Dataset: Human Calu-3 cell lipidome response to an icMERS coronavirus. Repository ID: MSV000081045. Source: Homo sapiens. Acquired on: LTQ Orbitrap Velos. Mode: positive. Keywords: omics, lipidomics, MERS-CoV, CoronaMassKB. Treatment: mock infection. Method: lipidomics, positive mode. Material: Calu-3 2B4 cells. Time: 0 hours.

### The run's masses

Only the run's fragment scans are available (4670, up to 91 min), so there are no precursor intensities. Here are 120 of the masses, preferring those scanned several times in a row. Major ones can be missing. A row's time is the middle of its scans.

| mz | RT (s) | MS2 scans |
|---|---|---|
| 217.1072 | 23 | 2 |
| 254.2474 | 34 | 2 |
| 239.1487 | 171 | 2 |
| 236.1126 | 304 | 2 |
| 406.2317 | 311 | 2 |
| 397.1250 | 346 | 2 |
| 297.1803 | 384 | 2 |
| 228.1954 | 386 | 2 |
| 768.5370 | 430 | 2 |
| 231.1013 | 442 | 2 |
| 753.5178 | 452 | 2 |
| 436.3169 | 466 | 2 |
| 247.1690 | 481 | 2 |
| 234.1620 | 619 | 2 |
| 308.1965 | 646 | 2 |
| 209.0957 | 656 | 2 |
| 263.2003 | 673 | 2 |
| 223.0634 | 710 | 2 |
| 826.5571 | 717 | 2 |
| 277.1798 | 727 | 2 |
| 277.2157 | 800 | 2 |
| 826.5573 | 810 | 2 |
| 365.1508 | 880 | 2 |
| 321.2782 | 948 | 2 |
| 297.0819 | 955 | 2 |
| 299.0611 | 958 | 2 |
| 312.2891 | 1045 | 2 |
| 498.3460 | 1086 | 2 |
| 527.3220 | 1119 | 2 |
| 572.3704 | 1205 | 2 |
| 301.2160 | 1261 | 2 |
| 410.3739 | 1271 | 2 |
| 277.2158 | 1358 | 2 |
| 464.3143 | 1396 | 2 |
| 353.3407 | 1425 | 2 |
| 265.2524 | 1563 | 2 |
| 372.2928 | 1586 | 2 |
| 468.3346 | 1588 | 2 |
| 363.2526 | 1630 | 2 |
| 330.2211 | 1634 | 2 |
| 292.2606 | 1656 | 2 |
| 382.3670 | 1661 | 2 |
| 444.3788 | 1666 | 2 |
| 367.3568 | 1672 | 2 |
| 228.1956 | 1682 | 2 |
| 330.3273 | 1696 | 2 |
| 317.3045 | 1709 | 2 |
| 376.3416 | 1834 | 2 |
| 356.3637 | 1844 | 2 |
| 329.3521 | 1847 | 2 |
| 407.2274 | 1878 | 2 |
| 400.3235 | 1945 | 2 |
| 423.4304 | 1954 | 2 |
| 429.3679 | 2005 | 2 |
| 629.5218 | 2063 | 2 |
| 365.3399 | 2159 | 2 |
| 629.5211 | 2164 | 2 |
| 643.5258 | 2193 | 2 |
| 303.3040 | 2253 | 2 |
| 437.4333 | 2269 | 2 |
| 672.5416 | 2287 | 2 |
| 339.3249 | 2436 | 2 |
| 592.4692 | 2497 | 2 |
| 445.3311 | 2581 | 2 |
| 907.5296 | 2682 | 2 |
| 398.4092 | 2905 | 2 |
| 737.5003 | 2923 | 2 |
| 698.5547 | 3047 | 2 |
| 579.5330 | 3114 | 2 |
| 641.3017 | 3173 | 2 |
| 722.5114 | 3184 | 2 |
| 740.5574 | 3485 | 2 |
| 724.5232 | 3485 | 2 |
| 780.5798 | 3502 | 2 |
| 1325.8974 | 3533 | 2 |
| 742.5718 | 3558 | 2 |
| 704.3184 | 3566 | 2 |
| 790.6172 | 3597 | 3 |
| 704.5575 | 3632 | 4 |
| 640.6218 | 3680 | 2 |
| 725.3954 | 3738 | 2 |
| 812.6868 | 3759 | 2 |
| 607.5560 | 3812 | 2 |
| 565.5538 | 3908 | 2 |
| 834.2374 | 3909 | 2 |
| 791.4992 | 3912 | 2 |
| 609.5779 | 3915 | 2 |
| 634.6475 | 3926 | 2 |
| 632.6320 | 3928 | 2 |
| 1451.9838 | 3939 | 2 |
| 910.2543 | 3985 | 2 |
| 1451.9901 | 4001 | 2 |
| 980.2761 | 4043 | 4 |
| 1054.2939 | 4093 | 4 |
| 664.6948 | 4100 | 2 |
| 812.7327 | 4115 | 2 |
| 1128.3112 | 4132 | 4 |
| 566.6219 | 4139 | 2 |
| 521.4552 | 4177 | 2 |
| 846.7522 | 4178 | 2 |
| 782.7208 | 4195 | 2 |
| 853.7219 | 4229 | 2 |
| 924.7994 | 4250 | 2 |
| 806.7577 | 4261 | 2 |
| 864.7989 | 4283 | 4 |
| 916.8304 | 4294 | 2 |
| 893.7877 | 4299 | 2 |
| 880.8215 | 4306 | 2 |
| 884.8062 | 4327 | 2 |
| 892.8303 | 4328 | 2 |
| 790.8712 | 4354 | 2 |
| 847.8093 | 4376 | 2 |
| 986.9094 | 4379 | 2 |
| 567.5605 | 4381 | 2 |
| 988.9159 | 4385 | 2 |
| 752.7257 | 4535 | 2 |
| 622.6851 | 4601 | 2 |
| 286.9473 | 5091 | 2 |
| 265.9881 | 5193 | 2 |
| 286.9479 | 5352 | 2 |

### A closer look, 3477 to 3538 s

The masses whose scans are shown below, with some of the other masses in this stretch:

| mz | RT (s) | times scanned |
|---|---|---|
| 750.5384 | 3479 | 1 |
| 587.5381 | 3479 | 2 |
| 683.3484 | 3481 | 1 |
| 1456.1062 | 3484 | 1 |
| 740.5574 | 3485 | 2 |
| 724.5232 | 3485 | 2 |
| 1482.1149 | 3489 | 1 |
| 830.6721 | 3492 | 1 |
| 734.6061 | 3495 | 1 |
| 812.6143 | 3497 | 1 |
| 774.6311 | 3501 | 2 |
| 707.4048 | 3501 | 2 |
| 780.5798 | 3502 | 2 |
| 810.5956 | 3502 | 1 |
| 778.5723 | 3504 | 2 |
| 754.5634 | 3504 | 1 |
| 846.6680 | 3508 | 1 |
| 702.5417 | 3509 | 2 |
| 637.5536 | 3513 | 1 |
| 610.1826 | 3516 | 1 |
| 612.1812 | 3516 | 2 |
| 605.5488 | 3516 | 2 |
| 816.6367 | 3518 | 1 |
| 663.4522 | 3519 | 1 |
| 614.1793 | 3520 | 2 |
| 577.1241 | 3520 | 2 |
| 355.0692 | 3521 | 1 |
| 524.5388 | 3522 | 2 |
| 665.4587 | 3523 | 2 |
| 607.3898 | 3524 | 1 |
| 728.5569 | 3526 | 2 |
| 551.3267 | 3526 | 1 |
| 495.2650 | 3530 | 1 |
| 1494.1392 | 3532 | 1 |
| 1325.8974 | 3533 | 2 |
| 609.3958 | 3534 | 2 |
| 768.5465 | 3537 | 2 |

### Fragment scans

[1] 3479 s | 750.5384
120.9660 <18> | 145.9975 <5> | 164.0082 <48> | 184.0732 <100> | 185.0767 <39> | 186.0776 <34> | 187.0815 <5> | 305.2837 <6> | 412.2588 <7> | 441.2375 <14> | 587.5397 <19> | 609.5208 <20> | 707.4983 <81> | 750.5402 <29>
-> Tentative composition C41H78NNaO7P+. Confidence 0.85. Class: Glycerophospholipids. This scan alone may not settle the call.
Assigned peaks: 145.9975 = C2H6NNaO3P+; 164.0082 = C2H8NNaO4P+; 305.2837 = C21H37O+; 441.2375 = C21H39NaO6P+; 587.5397 = C39H71O3+; 609.5208 = C39H70NaO3+; 707.4983 = C39H73NaO7P+ (C2H5N lost); 750.5402 = C41H78NNaO7P+ precursor

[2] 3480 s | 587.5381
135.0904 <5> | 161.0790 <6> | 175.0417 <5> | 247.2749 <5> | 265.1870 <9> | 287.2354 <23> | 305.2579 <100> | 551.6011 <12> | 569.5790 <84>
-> Tentative composition C39H71O3+. This scan alone may not settle the call. Much of the strong signal is not assigned to this ion.

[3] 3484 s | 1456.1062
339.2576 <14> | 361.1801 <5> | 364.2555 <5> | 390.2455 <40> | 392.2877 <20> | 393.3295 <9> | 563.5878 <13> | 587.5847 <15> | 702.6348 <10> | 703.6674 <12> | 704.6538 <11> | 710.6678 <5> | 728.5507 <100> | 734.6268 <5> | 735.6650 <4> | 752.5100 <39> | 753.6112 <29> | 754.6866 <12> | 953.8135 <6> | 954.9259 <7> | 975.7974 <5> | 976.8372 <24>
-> Tentative composition C82H157N2O14P2+. This ion alone may not settle the call. Much of the strong signal is not assigned to this ion.

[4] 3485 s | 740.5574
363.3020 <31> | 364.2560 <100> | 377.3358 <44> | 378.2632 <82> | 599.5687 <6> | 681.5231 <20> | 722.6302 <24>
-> Tentative composition C42H79NO7P+. This scan alone may not settle the call.

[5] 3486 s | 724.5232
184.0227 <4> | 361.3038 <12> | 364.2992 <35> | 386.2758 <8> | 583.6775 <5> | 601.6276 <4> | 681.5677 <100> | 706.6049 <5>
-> The ion is C39H76NNaO7P+. This scan alone may not settle the call. Much of the strong signal is not assigned to this ion.

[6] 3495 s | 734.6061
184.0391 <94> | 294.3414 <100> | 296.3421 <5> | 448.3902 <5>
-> Tentative composition C41H85NO7P+. This scan alone may not settle the call.

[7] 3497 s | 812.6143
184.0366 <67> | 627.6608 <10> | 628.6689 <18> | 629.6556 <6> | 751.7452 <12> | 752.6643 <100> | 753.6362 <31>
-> Tentative composition C46H87NO8P+. Much of the strong signal is not assigned to this ion.

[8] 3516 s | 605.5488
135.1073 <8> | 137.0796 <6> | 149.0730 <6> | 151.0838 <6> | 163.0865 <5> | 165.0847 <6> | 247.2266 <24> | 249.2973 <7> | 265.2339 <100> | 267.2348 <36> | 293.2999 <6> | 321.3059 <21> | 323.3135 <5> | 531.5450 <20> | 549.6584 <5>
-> Tentative composition C39H73O4+. This scan alone may not settle the call. Much of the strong signal is not assigned to this ion.

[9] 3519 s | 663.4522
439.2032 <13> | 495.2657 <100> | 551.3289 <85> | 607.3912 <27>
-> Likely Tris(2,4-di-tert-butylphenyl)phosphate, CC(C)(C)c1ccc(OP(=O)(Oc2ccc(C(C)(C)C)cc2C(C)(C)C)Oc2ccc(C(C)(C)C)cc2C(C)(C)C)c(C(C)(C)C)c1 or a close isomer (C42H63O4P, [M+H]+). Confidence 0.75. Class: Organic phosphoric acids and derivatives.
Assigned peaks: 439.2032 = C26H32O4P+; 495.2657 = C30H40O4P+; 551.3289 = C34H48O4P+; 607.3912 = C38H56O4P+ (C4H8 lost)
Possible structures for C42H63O4P [M+H]+ (probability): Tris(2,4-di-tert-butylphenyl)phosphate, CC(C)(C)c1ccc(OP(=O)(Oc2ccc(C(C)(C)C)cc2C(C)(C)C)Oc2ccc(C(C)(C)C)cc2C(C)(C)C)c(C(C)(C)C)c1 (40%); tris(3,5-ditert-butylphenyl) phosphate, CC(C)(C)c1cc(OP(=O)(Oc2cc(C(C)(C)C)cc(C(C)(C)C)c2)Oc2cc(C(C)(C)C)cc(C(C)(C)C)c2)cc(C(C)(C)C)c1 (4%); not listed (56%)

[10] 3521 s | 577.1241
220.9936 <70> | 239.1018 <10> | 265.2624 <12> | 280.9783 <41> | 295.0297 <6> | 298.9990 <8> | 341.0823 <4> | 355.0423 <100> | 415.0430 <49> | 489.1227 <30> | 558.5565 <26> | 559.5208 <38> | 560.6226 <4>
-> Likely siloxane background ion. This scan alone may not settle the call. Confidence 0.93.

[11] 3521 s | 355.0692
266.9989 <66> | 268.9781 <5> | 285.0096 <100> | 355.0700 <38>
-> Likely siloxane background ion. Confidence 0.95.

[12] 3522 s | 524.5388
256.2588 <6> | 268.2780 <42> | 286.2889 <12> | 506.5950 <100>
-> The ion is C34H70NO2+. This scan alone may not settle the call. Much of the strong signal is not assigned to this ion.

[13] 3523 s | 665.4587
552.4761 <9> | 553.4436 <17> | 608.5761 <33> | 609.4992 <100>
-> Tentative composition C42H64O4P+. What was isolated is the M+2 isotope of that ion.

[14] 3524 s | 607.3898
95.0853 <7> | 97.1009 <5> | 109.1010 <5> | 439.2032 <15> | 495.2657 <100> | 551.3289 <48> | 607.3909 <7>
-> C38H56O4P+; most likely C38H55O4P as [M+H]+. No structure assigned. Confidence 0.81.
Assigned peaks: 95.0853 = C7H11+; 97.1009 = C7H13+; 109.1010 = C8H13+; 439.2032 = C26H32O4P+; 495.2657 = C30H40O4P+; 551.3289 = C34H48O4P+ (C4H8 lost); 607.3909 = C38H56O4P+ precursor
Possible structures for C38H55O4P [M+H]+ (probability): CC(C)(C)c1ccc(OP(=O)(Oc2ccc(C(C)(C)C)cc2C(C)(C)C)Oc2ccc(C(C)(C)C)cc2C(C)(C)C)cc1 (in silico) (15%); (2-tert-butylphenyl) bis(2,4-ditert-butylphenyl) phosphate, CC(C)(C)c1ccc(OP(=O)(Oc2ccccc2C(C)(C)C)Oc2ccc(C(C)(C)C)cc2C(C)(C)C)c(C(C)(C)C)c1 (6%); not listed (79%)

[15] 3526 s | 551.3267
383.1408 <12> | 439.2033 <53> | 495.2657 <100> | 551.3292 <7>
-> C34H48O4P+; most likely C34H47O4P as [M+H]+. No structure assigned. Confidence 0.75.
Assigned peaks: 383.1408 = C22H24O4P+; 439.2033 = C26H32O4P+; 495.2657 = C30H40O4P+ (C4H8 lost); 551.3292 = C34H48O4P+ precursor
Possible structures for C34H47O4P [M+H]+ (probability): bis(2,4-ditert-butylphenyl) phenyl phosphate, CC(C)(C)c1ccc(OP(=O)(Oc2ccccc2)Oc2ccc(C(C)(C)C)cc2C(C)(C)C)c(C(C)(C)C)c1 (28%); CC(C)(C)c1ccc(OP(=O)(Oc2ccc(C(C)(C)C)cc2)Oc2ccc(C(C)(C)C)cc2C(C)(C)C)cc1 (in silico) (3%); not listed (69%)

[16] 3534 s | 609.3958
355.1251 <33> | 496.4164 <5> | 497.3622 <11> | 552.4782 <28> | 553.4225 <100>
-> Tentative composition C38H56O4P+. What was isolated is the M+2 isotope of that ion.

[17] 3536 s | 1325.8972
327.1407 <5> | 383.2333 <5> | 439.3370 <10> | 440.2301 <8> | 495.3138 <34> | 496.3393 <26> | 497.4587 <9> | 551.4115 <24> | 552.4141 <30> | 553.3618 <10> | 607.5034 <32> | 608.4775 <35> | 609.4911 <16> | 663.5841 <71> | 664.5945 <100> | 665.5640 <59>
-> Tentative composition C84H127O8P2+. This ion alone may not settle the call. Much of the strong signal is not assigned to this ion.

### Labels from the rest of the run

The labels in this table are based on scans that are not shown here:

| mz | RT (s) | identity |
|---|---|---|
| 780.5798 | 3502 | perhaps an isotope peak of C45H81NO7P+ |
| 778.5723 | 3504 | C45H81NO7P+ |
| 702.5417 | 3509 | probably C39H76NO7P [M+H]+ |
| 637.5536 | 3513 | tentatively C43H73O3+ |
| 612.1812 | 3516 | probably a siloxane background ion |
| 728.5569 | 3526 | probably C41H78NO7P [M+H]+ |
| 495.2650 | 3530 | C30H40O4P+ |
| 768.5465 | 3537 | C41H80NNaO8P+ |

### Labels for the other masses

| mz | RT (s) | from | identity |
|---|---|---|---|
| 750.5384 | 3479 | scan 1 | tentatively C41H78NNaO7P+ |
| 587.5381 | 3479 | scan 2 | tentatively C39H71O3+ (the spectrum may be mixed) |
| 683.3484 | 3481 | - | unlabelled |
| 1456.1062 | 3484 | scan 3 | tentatively C82H157N2O14P2+ (the spectrum may be mixed) |
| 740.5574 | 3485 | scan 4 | tentatively C42H79NO7P+ |
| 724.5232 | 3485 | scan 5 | probably C39H76NNaO7P+ (the spectrum may be mixed) |
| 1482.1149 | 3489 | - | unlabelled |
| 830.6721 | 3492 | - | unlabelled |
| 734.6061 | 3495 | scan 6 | tentatively C41H85NO7P+ |
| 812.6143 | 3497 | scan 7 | tentatively C46H87NO8P+ (the spectrum may be mixed) |
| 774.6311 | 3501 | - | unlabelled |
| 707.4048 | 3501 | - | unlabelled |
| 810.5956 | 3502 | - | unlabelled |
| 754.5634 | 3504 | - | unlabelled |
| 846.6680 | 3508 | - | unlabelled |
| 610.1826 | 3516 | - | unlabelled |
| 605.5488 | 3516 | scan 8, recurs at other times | tentatively C39H73O4+ (the spectrum may be mixed) (perhaps background, or a peak's tail) |
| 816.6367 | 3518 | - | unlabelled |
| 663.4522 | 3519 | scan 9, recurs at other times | likely Tris(2,4-di-tert-butylphenyl)phosphate or an isomer, C42H63O4P [M+H]+, usually a lab contaminant (perhaps background, or a peak's tail) |
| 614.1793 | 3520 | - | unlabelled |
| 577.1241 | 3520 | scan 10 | probably a siloxane background ion |
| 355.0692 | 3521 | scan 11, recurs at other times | probably a siloxane background ion (perhaps background, or a peak's tail) |
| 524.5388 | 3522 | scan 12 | probably C34H70NO2+ (the spectrum may be mixed) |
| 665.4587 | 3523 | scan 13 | perhaps an isotope peak of C42H64O4P+ |
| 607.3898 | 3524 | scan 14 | probably C38H55O4P [M+H]+ |
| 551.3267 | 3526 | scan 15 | probably C34H47O4P [M+H]+ |
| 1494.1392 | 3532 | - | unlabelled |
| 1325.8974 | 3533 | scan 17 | tentatively C84H127O8P2+ (the spectrum may be mixed) |
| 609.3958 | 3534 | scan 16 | perhaps an isotope peak of C38H56O4P+ |